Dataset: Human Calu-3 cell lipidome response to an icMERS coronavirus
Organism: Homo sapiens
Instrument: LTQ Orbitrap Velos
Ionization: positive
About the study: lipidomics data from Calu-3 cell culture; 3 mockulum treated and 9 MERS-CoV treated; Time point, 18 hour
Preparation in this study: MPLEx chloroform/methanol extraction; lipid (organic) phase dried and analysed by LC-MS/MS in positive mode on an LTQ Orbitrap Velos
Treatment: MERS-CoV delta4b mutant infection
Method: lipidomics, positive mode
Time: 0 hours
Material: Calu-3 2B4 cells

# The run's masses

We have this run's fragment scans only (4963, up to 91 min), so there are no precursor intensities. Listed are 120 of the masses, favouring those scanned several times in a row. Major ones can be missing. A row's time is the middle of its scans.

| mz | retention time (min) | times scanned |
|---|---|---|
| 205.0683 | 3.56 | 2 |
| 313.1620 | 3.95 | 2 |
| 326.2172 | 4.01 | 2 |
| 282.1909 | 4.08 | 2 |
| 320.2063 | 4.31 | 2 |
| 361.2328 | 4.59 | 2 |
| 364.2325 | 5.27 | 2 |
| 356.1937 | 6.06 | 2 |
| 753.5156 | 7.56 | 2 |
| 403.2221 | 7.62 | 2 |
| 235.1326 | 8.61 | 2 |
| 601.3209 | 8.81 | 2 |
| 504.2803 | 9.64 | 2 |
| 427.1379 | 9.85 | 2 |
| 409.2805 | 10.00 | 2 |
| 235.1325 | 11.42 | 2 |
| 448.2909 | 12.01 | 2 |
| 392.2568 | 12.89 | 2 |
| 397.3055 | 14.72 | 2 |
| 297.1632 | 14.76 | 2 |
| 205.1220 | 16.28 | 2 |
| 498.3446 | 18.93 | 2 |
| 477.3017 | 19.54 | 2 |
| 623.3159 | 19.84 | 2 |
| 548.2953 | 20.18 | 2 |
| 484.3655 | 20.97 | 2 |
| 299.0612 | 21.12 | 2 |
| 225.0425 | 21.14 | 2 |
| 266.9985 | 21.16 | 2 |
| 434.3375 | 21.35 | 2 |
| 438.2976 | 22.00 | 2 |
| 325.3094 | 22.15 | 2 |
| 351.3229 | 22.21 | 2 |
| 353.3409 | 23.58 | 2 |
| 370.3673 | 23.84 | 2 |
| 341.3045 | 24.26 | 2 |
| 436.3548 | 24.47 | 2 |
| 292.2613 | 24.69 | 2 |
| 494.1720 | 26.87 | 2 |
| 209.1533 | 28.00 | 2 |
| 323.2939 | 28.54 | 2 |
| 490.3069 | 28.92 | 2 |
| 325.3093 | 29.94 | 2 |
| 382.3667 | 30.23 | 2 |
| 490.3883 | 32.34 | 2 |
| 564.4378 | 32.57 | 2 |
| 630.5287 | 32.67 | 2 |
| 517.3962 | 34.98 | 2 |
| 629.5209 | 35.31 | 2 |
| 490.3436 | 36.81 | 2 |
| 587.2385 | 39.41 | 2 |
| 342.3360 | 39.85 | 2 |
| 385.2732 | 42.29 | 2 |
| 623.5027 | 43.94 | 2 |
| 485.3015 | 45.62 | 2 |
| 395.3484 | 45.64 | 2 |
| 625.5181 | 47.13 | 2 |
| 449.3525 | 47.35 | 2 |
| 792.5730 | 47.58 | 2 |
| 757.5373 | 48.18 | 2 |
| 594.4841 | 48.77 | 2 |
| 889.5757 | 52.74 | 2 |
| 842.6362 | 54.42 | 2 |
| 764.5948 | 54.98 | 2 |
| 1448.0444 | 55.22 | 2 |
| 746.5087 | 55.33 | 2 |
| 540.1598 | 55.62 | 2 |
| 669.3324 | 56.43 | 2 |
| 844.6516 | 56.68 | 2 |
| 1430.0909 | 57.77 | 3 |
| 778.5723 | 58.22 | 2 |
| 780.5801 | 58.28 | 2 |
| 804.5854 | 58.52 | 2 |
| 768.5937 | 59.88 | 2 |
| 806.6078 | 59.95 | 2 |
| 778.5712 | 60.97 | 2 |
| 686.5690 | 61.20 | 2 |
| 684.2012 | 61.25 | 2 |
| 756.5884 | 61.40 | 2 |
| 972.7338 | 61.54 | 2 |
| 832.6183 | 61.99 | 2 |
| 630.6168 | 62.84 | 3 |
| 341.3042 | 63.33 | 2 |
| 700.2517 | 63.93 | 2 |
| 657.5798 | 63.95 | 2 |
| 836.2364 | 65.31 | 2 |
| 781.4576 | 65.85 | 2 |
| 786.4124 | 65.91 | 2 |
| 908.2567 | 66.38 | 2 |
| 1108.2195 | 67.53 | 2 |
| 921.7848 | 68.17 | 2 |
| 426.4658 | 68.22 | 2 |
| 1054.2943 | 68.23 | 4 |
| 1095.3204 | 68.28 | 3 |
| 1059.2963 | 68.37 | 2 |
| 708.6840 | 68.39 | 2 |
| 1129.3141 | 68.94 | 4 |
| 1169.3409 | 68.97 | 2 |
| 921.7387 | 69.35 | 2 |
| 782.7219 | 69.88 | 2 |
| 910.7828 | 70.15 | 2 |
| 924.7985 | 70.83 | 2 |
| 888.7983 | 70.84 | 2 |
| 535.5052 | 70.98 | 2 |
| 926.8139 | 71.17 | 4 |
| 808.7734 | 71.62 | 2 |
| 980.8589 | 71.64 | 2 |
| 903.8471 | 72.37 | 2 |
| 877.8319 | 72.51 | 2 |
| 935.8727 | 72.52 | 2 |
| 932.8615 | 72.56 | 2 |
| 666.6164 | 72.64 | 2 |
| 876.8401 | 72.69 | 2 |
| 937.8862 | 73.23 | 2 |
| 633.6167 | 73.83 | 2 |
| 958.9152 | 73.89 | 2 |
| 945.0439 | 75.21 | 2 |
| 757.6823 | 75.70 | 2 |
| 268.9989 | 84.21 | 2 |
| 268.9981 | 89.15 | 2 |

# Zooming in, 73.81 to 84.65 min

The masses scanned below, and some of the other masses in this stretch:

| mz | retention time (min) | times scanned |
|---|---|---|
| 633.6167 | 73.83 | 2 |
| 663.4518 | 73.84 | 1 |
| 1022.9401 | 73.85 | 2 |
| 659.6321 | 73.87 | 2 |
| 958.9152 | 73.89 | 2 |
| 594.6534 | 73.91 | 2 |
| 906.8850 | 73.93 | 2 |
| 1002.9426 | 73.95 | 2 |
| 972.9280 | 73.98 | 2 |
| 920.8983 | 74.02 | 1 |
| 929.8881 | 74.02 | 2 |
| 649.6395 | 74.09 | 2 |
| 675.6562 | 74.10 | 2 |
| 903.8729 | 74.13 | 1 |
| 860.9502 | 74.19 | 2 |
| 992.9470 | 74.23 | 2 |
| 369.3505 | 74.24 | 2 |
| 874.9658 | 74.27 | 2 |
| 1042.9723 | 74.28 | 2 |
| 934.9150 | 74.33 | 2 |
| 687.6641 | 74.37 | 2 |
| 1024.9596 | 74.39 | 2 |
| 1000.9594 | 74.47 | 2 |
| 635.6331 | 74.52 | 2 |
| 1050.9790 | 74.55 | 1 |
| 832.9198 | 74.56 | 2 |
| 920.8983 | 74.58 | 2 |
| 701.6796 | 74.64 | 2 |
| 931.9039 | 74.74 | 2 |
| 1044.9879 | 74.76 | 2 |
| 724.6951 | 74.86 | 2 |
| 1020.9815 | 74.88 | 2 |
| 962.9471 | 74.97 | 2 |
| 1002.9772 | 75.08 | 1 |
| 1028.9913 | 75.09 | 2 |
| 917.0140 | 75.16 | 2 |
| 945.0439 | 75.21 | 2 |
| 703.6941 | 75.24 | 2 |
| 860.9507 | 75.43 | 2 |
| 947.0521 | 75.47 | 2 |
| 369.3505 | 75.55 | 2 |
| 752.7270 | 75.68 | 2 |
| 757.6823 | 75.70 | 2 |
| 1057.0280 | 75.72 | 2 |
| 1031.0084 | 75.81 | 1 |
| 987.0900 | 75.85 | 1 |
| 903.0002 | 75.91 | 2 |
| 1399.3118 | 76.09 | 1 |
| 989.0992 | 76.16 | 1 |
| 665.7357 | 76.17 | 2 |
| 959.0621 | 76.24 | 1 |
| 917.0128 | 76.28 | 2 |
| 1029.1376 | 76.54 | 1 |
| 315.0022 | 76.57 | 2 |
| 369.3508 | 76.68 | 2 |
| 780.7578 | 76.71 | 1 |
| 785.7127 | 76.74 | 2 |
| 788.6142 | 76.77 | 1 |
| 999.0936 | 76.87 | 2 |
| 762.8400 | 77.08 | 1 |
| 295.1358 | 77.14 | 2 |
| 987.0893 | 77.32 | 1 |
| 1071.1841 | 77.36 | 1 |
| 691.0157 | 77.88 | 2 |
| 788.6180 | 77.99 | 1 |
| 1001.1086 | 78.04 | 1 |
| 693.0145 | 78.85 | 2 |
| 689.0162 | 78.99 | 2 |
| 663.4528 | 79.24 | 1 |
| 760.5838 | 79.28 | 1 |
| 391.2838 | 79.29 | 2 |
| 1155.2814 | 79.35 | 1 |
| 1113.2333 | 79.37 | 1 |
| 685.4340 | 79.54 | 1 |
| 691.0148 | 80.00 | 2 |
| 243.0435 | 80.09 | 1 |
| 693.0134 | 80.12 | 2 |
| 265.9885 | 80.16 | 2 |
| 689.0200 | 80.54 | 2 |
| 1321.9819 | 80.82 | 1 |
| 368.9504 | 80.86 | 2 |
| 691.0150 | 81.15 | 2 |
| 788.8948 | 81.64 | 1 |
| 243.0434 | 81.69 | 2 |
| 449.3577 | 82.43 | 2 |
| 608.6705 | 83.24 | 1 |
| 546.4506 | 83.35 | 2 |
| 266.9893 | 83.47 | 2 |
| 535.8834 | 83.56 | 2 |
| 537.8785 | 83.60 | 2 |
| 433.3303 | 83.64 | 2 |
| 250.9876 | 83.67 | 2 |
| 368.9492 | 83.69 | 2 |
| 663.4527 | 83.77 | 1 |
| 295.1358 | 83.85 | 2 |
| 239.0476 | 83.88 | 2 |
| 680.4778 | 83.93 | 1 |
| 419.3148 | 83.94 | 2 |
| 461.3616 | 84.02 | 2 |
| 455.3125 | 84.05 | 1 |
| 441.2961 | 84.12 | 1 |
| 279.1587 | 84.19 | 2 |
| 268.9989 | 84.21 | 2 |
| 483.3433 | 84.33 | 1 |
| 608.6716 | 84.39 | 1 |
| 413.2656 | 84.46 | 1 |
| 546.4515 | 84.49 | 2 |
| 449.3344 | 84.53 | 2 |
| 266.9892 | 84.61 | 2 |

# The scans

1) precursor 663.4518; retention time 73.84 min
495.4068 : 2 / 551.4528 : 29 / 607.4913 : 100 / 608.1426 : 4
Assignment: The ion is C42H64O4P+. This scan alone may not settle the call. Some main peaks are unassigned, so the spectrum may be mixed.

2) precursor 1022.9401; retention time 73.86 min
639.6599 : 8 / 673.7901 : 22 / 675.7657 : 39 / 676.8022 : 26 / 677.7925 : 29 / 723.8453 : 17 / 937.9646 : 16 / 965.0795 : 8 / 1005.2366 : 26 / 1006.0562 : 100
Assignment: Best ion formula, uncertain: C67H122NO5+. The selected precursor is its M+2 isotope peak.

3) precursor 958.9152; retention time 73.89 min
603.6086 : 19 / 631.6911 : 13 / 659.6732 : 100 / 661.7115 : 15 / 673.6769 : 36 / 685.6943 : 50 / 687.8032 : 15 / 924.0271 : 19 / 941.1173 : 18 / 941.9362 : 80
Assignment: Best ion formula, uncertain: C62H120NO5+.

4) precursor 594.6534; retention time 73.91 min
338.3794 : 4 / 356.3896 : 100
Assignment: The ion is C40H84NO+. This scan alone may not settle the call.
Annotated peaks:
356.3896 C23H50NO+

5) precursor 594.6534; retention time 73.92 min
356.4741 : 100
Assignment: The ion is C40H84NO+. This scan alone may not settle the call. Some main peaks are unassigned, so the spectrum may be mixed.

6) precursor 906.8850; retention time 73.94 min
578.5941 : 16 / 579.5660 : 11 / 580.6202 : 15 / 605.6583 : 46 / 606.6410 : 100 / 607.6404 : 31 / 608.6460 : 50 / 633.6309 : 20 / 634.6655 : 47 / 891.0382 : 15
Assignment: Best ion formula, uncertain: C58H116NO5+. This scan alone may not settle the call.

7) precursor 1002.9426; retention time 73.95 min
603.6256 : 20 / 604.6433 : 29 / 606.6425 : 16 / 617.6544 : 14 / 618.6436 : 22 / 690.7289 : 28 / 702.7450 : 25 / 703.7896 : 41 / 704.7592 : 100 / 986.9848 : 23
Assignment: Best ion formula, uncertain: C64H124NO6+. This scan alone may not settle the call.

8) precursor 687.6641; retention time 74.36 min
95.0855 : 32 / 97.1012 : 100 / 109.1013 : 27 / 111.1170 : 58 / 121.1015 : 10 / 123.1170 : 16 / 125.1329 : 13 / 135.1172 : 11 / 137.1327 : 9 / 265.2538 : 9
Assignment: Ranked ion formulas (unconfirmed): C46H87O3+, score 0.84. Top candidate: [M+H]+ of C46H86O3. Assuming C46H87O3+: peaks explained: 265.2538 C18H33O+, 137.1327 C10H17+, 135.1172 C10H15+, 125.1329 C9H17+, 123.1170 C9H15+, 121.1015 C9H13+, 111.1170 C8H15+, 109.1013 C8H13+, 97.1012 C7H13+, 95.0855 C7H11+.

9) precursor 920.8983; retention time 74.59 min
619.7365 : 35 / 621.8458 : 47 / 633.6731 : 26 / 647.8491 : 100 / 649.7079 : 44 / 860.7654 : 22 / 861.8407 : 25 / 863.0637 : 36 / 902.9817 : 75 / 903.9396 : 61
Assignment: The ion is C59H118NO5+. This scan alone may not settle the call.

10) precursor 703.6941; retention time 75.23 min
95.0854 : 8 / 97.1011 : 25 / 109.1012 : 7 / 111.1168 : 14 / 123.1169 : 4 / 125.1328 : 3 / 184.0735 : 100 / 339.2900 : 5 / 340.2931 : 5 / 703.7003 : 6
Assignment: Small ions: 111.1168 C8H15+, 109.1012 C8H13+, 97.1011 C7H13+, 95.0854 C7H11+.

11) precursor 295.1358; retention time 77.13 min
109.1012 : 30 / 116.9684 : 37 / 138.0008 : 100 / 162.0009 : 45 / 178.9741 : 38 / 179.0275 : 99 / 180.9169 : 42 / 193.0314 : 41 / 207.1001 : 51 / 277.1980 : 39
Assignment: Small ions: 109.1012 C8H13+.

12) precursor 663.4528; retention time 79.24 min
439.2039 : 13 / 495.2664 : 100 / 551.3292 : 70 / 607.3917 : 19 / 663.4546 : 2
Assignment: [M+H]+ of C42H63O4P; best candidate, uncertain: Tris(2,4-di-tert-butylphenyl)phosphate, CC(C)(C)c1ccc(OP(=O)(Oc2ccc(C(C)(C)C)cc2C(C)(C)C)Oc2ccc(C(C)(C)C)cc2C(C)(C)C)c(C(C)(C)C)c1. Likely class: Organic phosphoric acids and derivatives.
Candidates for C42H63O4P [M+H]+, with the chance of each:
0.54 Tris(2,4-di-tert-butylphenyl)phosphate, CC(C)(C)c1ccc(OP(=O)(Oc2ccc(C(C)(C)C)cc2C(C)(C)C)Oc2ccc(C(C)(C)C)cc2C(C)(C)C)c(C(C)(C)C)c1
0.04 tris(3,5-ditert-butylphenyl) phosphate, CC(C)(C)c1cc(OP(=O)(Oc2cc(C(C)(C)C)cc(C(C)(C)C)c2)Oc2cc(C(C)(C)C)cc(C(C)(C)C)c2)cc(C(C)(C)C)c1
0.42 other
Annotated peaks:
439.2039 C26H32O4P+
495.2664 C30H40O4P+
551.3292 C34H48O4P+
607.3917 C38H56O4P+
663.4546 C42H64O4P+ precursor

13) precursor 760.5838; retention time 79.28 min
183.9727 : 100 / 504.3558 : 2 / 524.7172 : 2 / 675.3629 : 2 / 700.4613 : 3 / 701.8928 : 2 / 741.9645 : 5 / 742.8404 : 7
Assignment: Best ion formula, uncertain: C42H83NO8P+. This scan alone may not settle the call. Some main peaks are unassigned, so the spectrum may be mixed.

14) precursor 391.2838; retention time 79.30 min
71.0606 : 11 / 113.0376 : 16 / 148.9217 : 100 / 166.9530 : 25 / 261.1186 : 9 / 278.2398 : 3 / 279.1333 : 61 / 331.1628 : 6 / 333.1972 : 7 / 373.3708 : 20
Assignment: Best ion formula, uncertain: C24H39O4+. This scan alone may not settle the call. Some main peaks are unassigned, so the spectrum may be mixed.

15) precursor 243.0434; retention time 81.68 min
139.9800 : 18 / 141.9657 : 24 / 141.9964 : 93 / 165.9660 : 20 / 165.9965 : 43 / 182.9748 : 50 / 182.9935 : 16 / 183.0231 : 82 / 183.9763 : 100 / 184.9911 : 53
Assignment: Mass differences fit C2H4O2 to 183.0231.

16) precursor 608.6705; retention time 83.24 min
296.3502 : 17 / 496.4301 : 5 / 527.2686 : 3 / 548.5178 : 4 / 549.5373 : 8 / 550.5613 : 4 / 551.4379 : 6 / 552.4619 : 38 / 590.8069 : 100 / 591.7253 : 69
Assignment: Best ion formula, uncertain: C41H86NO+. This scan alone may not settle the call.

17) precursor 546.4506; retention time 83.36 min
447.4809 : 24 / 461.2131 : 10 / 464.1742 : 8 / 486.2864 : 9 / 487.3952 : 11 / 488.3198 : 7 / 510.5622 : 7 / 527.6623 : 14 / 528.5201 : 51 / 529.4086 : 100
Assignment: Best ion formula, uncertain: C34H60NO4+. This scan alone may not settle the call.

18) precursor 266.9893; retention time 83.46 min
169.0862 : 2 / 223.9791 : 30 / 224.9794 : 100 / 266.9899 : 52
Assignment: Reads as inorganic or metal-containing ion.

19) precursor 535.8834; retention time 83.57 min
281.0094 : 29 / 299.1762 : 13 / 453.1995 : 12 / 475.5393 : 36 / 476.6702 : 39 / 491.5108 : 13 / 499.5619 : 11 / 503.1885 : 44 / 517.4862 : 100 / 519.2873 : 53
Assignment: Reads as inorganic or metal-containing ion. This scan alone may not settle the call.

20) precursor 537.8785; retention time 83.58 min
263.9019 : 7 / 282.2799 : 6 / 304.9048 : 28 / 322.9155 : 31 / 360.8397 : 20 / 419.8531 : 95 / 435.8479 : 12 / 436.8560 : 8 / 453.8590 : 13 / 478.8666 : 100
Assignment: Reads as inorganic or metal-containing ion.

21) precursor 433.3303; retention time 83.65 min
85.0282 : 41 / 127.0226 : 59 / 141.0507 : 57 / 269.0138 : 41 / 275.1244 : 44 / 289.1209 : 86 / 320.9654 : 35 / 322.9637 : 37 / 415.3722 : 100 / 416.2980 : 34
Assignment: Best ion formula, uncertain: C27H45O4+. This scan alone may not settle the call. Some main peaks are unassigned, so the spectrum may be mixed.

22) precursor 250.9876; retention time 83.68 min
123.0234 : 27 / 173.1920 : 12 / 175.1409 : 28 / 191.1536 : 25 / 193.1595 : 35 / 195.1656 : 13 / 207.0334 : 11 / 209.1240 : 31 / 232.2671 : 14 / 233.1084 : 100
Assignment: Reads as inorganic or metal-containing ion. This scan alone may not settle the call.

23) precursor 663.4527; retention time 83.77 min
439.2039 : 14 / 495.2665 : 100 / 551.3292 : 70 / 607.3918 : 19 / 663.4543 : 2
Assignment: [M+H]+ of C42H63O4P; best candidate, uncertain: Tris(2,4-di-tert-butylphenyl)phosphate, CC(C)(C)c1ccc(OP(=O)(Oc2ccc(C(C)(C)C)cc2C(C)(C)C)Oc2ccc(C(C)(C)C)cc2C(C)(C)C)c(C(C)(C)C)c1. Likely class: Organic phosphoric acids and derivatives.
Candidates for C42H63O4P [M+H]+, with the chance of each:
0.54 Tris(2,4-di-tert-butylphenyl)phosphate, CC(C)(C)c1ccc(OP(=O)(Oc2ccc(C(C)(C)C)cc2C(C)(C)C)Oc2ccc(C(C)(C)C)cc2C(C)(C)C)c(C(C)(C)C)c1
0.04 tris(3,5-ditert-butylphenyl) phosphate, CC(C)(C)c1cc(OP(=O)(Oc2cc(C(C)(C)C)cc(C(C)(C)C)c2)Oc2cc(C(C)(C)C)cc(C(C)(C)C)c2)cc(C(C)(C)C)c1
0.42 other
Annotated peaks:
439.2039 C26H32O4P+
495.2665 C30H40O4P+
551.3292 C34H48O4P+
607.3918 C38H56O4P+
663.4543 C42H64O4P+ precursor

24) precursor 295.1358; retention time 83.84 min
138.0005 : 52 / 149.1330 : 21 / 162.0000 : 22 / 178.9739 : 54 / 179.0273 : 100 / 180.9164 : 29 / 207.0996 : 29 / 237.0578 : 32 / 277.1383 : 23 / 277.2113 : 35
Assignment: Small ions: 149.1330 C11H17+.

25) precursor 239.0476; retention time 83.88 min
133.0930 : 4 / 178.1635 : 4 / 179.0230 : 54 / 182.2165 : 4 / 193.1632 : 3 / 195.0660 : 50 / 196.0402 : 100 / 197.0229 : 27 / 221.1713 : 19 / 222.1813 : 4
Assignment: Reads as inorganic or metal-containing ion. This scan alone may not settle the call.

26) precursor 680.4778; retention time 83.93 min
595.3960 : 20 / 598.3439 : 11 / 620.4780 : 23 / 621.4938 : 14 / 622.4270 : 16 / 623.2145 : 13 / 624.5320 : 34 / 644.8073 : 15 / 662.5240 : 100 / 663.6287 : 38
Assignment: Best ion formula, uncertain: C42H67NO4P+. Another ion of the same compound would help confirm this. Some main peaks are unassigned, so the spectrum may be mixed.

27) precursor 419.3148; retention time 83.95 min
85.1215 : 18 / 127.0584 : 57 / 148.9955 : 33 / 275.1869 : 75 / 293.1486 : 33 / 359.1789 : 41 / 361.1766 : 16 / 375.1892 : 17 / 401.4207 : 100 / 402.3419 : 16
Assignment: Best ion formula, uncertain: C26H43O4+. This scan alone may not settle the call. Some main peaks are unassigned, so the spectrum may be mixed.

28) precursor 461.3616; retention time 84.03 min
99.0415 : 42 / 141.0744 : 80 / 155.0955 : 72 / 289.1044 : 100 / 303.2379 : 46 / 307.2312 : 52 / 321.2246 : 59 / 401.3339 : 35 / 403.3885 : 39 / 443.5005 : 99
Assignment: Best ion formula, uncertain: C29H49O4+. This scan alone may not settle the call. Some main peaks are unassigned, so the spectrum may be mixed.

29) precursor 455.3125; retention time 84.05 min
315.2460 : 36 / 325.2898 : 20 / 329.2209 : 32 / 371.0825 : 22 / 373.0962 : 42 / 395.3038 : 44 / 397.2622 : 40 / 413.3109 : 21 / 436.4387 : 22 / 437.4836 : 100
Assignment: Best ion formula, uncertain: C27H44NaO4+. This scan alone may not settle the call. Some main peaks are unassigned, so the spectrum may be mixed.

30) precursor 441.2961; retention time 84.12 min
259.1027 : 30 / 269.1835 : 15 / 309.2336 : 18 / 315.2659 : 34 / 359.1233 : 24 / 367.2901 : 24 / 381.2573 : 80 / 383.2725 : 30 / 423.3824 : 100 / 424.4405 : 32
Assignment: Best ion formula, uncertain: C26H42NaO4+. Another ion of the same compound would help confirm this. Some main peaks are unassigned, so the spectrum may be mixed.

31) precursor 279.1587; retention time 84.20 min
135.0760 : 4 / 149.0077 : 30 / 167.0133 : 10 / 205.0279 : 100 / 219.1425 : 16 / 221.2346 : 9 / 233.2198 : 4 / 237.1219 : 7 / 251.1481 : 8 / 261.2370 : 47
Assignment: The ion is C16H23O4+. This scan alone may not settle the call. Some main peaks are unassigned, so the spectrum may be mixed.

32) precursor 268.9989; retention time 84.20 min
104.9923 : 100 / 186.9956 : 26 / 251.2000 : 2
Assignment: Likely salt cluster ion: C6H9O6Na4+.

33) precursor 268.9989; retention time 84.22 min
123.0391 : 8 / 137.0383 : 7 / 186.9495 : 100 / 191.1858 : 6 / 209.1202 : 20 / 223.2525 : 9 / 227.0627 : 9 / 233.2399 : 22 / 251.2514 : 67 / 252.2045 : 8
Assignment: Likely salt cluster ion: C6H9O6Na4+. This scan alone may not settle the call.

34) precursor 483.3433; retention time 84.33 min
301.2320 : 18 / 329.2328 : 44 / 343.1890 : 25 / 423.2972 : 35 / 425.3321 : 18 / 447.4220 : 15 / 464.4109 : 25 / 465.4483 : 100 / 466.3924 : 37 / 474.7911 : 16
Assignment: Best ion formula, uncertain: C29H48NaO4+. Another ion of the same compound would help confirm this.

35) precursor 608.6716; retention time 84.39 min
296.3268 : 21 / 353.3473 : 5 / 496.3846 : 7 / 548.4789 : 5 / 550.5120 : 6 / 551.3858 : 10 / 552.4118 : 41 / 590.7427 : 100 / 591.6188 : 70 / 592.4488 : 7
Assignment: Best ion formula, uncertain: C41H86NO+. This scan alone may not settle the call.

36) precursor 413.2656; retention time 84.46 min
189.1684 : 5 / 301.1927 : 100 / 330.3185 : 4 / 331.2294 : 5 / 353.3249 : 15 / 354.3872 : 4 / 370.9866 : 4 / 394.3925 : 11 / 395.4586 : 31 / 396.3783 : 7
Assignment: Best ion formula, uncertain: C24H38NaO4+. This scan alone may not settle the call.
Candidates for C24H38O4 [M+Na]+, with the chance of each:
0.19 Dioctyl Phthalate, CCCCCCCCOC(=O)c1ccccc1C(=O)OCCCCCCCC
0.07 Diisooctyl phthalate, CC(C)CCCCCOC(=O)c1ccccc1C(=O)OCCCCCC(C)C
0.74 other

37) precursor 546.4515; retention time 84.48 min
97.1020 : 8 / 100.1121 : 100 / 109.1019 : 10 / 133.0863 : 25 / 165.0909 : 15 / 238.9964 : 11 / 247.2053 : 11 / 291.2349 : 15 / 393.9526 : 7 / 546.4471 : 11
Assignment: Best ion formula, uncertain: C34H60NO4+. This scan alone may not settle the call.
Annotated peaks:
97.1020 C7H13+
100.1121 C6H14N+
109.1019 C8H13+
165.0909 C10H13O2+
247.2053 C17H27O+
546.4471 C34H60NO4+ precursor

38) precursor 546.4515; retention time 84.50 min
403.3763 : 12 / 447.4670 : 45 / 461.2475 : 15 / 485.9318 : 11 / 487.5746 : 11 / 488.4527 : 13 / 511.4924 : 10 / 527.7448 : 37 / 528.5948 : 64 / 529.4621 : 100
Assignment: Best ion formula, uncertain: C34H60NO4+. This scan alone may not settle the call. Some main peaks are unassigned, so the spectrum may be mixed.

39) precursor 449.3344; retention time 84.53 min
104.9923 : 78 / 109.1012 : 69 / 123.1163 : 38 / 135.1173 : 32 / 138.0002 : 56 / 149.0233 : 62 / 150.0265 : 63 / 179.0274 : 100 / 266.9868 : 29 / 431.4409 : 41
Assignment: Small ions: 135.1173 C10H15+, 123.1163 C9H15+, 109.1012 C8H13+.

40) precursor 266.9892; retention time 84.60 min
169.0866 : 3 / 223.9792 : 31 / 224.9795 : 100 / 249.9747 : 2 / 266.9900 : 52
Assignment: Reads as inorganic or metal-containing ion.

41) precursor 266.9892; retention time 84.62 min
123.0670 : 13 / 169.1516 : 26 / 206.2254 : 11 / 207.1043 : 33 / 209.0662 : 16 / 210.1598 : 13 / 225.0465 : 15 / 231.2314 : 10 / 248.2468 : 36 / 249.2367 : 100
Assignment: Reads as inorganic or metal-containing ion. This scan alone may not settle the call.

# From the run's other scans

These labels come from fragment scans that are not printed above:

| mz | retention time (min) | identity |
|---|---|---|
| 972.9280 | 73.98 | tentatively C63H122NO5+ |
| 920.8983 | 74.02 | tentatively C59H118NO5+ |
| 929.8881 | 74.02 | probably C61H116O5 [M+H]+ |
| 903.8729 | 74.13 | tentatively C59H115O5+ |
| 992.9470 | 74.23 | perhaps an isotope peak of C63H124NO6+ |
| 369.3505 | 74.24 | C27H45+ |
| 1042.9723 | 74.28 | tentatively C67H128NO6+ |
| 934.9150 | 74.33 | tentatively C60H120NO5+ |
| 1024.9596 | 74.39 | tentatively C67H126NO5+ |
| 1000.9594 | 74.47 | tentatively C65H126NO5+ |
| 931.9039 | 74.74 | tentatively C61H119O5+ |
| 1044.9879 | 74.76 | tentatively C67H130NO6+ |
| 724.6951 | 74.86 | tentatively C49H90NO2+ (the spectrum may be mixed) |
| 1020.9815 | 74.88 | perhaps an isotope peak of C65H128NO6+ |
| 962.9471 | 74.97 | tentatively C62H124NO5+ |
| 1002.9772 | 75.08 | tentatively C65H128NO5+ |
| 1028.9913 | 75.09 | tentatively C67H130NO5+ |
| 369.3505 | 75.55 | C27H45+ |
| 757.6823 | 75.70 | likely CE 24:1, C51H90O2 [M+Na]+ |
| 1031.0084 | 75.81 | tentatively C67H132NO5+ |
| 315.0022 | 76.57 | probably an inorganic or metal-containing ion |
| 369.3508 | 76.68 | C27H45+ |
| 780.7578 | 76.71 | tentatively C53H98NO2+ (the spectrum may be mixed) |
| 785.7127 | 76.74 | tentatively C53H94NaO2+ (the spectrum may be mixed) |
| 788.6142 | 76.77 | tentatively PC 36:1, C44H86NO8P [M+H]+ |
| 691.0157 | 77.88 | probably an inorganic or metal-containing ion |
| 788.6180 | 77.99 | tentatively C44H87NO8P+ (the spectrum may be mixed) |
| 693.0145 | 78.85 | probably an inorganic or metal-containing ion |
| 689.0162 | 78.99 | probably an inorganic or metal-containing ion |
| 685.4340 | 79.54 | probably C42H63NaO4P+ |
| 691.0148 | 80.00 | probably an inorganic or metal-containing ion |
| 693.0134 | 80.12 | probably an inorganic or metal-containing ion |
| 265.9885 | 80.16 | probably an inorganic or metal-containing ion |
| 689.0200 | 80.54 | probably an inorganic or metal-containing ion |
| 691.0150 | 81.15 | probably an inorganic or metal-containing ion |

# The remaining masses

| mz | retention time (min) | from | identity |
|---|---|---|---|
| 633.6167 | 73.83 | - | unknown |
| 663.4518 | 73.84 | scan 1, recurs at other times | probably C42H64O4P+ (the spectrum may be mixed) (perhaps background, or a peak's tail) |
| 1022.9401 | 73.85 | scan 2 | perhaps an isotope peak of C67H122NO5+ |
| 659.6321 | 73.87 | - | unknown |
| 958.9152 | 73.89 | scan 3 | tentatively C62H120NO5+ |
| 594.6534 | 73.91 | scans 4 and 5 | probably C40H84NO+ |
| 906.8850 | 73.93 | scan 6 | tentatively C58H116NO5+ |
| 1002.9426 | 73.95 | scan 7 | tentatively C64H124NO6+ |
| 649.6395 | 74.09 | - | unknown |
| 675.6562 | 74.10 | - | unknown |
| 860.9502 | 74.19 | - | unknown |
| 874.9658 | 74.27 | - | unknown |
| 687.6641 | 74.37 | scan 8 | unknown |
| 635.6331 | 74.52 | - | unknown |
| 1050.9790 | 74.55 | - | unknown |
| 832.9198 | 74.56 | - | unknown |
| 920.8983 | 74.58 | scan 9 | probably C59H118NO5+ |
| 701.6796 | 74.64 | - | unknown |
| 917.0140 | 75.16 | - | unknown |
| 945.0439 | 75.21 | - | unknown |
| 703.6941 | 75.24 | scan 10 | unknown |
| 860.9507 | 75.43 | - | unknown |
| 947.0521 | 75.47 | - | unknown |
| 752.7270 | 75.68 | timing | probably [M+NH4]+ of the molecule that gives 757.6823 (likely CE 24:1) |
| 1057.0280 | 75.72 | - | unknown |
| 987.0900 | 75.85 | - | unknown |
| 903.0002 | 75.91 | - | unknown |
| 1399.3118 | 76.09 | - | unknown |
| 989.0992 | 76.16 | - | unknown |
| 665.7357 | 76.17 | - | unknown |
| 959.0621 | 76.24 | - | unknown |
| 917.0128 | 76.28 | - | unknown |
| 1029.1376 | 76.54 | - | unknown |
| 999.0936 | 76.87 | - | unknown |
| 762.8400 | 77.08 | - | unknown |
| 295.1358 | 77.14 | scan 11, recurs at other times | unknown (perhaps background, or a peak's tail) |
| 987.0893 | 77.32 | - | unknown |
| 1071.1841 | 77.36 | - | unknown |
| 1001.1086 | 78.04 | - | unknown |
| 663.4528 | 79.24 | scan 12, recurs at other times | tentatively Tris(2,4-di-tert-butylphenyl)phosphate, C42H63O4P [M+H]+, usually a lab contaminant (perhaps background, or a peak's tail) |
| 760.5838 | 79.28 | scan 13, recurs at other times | tentatively C42H83NO8P+ (the spectrum may be mixed) (perhaps background, or a peak's tail) |
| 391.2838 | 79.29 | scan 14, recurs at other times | tentatively C24H39O4+ (the spectrum may be mixed) (perhaps background, or a peak's tail) |
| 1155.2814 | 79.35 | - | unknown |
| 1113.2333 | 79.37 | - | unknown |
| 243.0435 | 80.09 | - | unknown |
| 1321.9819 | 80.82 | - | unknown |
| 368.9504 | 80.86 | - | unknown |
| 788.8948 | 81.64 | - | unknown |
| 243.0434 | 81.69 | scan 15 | unknown |
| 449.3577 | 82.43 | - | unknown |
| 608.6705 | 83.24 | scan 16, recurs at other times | tentatively C41H86NO+ (perhaps background, or a peak's tail) |
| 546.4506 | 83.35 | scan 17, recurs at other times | tentatively C34H60NO4+ (perhaps background, or a peak's tail) |
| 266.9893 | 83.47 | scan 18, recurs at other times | probably an inorganic or metal-containing ion (perhaps background, or a peak's tail) |
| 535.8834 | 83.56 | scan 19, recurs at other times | probably an inorganic or metal-containing ion (perhaps background, or a peak's tail) |
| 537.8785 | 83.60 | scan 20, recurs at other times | probably an inorganic or metal-containing ion (perhaps background, or a peak's tail) |
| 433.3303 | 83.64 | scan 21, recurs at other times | tentatively C27H45O4+ (the spectrum may be mixed) (perhaps background, or a peak's tail) |
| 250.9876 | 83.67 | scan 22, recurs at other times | probably an inorganic or metal-containing ion (perhaps background, or a peak's tail) |
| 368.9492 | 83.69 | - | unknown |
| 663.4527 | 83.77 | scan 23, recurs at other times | tentatively Tris(2,4-di-tert-butylphenyl)phosphate, C42H63O4P [M+H]+, usually a lab contaminant (perhaps background, or a peak's tail) |
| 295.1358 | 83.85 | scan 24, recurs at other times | unknown (perhaps background, or a peak's tail) |
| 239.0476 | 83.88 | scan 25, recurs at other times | probably an inorganic or metal-containing ion (perhaps background, or a peak's tail) |
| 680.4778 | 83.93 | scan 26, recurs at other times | tentatively C42H67NO4P+ (the spectrum may be mixed) (perhaps background, or a peak's tail) |
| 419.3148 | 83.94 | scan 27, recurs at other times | tentatively C26H43O4+ (the spectrum may be mixed) (perhaps background, or a peak's tail) |
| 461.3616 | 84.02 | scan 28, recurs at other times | tentatively C29H49O4+ (the spectrum may be mixed) (perhaps background, or a peak's tail) |
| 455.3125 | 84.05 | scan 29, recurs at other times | tentatively C27H44NaO4+ (the spectrum may be mixed) (perhaps background, or a peak's tail) |
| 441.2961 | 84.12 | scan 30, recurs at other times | tentatively C26H42NaO4+ (the spectrum may be mixed) (perhaps background, or a peak's tail) |
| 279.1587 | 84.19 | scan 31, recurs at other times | probably C16H23O4+ (the spectrum may be mixed) (perhaps background, or a peak's tail) |
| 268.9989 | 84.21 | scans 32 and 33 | probably a salt cluster ion |
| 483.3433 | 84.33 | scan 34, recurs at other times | tentatively C29H48NaO4+ (perhaps background, or a peak's tail) |
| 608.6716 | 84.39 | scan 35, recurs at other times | tentatively C41H86NO+ (perhaps background, or a peak's tail) |
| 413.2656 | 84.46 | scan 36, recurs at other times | tentatively C24H38NaO4+ (perhaps background, or a peak's tail) |
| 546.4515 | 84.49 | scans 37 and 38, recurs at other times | tentatively C34H60NO4+ (perhaps background, or a peak's tail) |
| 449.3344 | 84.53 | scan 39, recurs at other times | unknown (perhaps background, or a peak's tail) |
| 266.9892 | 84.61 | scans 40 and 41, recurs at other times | probably an inorganic or metal-containing ion (perhaps background, or a peak's tail) |

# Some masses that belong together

- At 75.70 min, 2 masses probably come from one molecule, likely CE 24:1 (C51H90O2): 757.6823 [M+Na]+ and 752.7270 [M+NH4]+.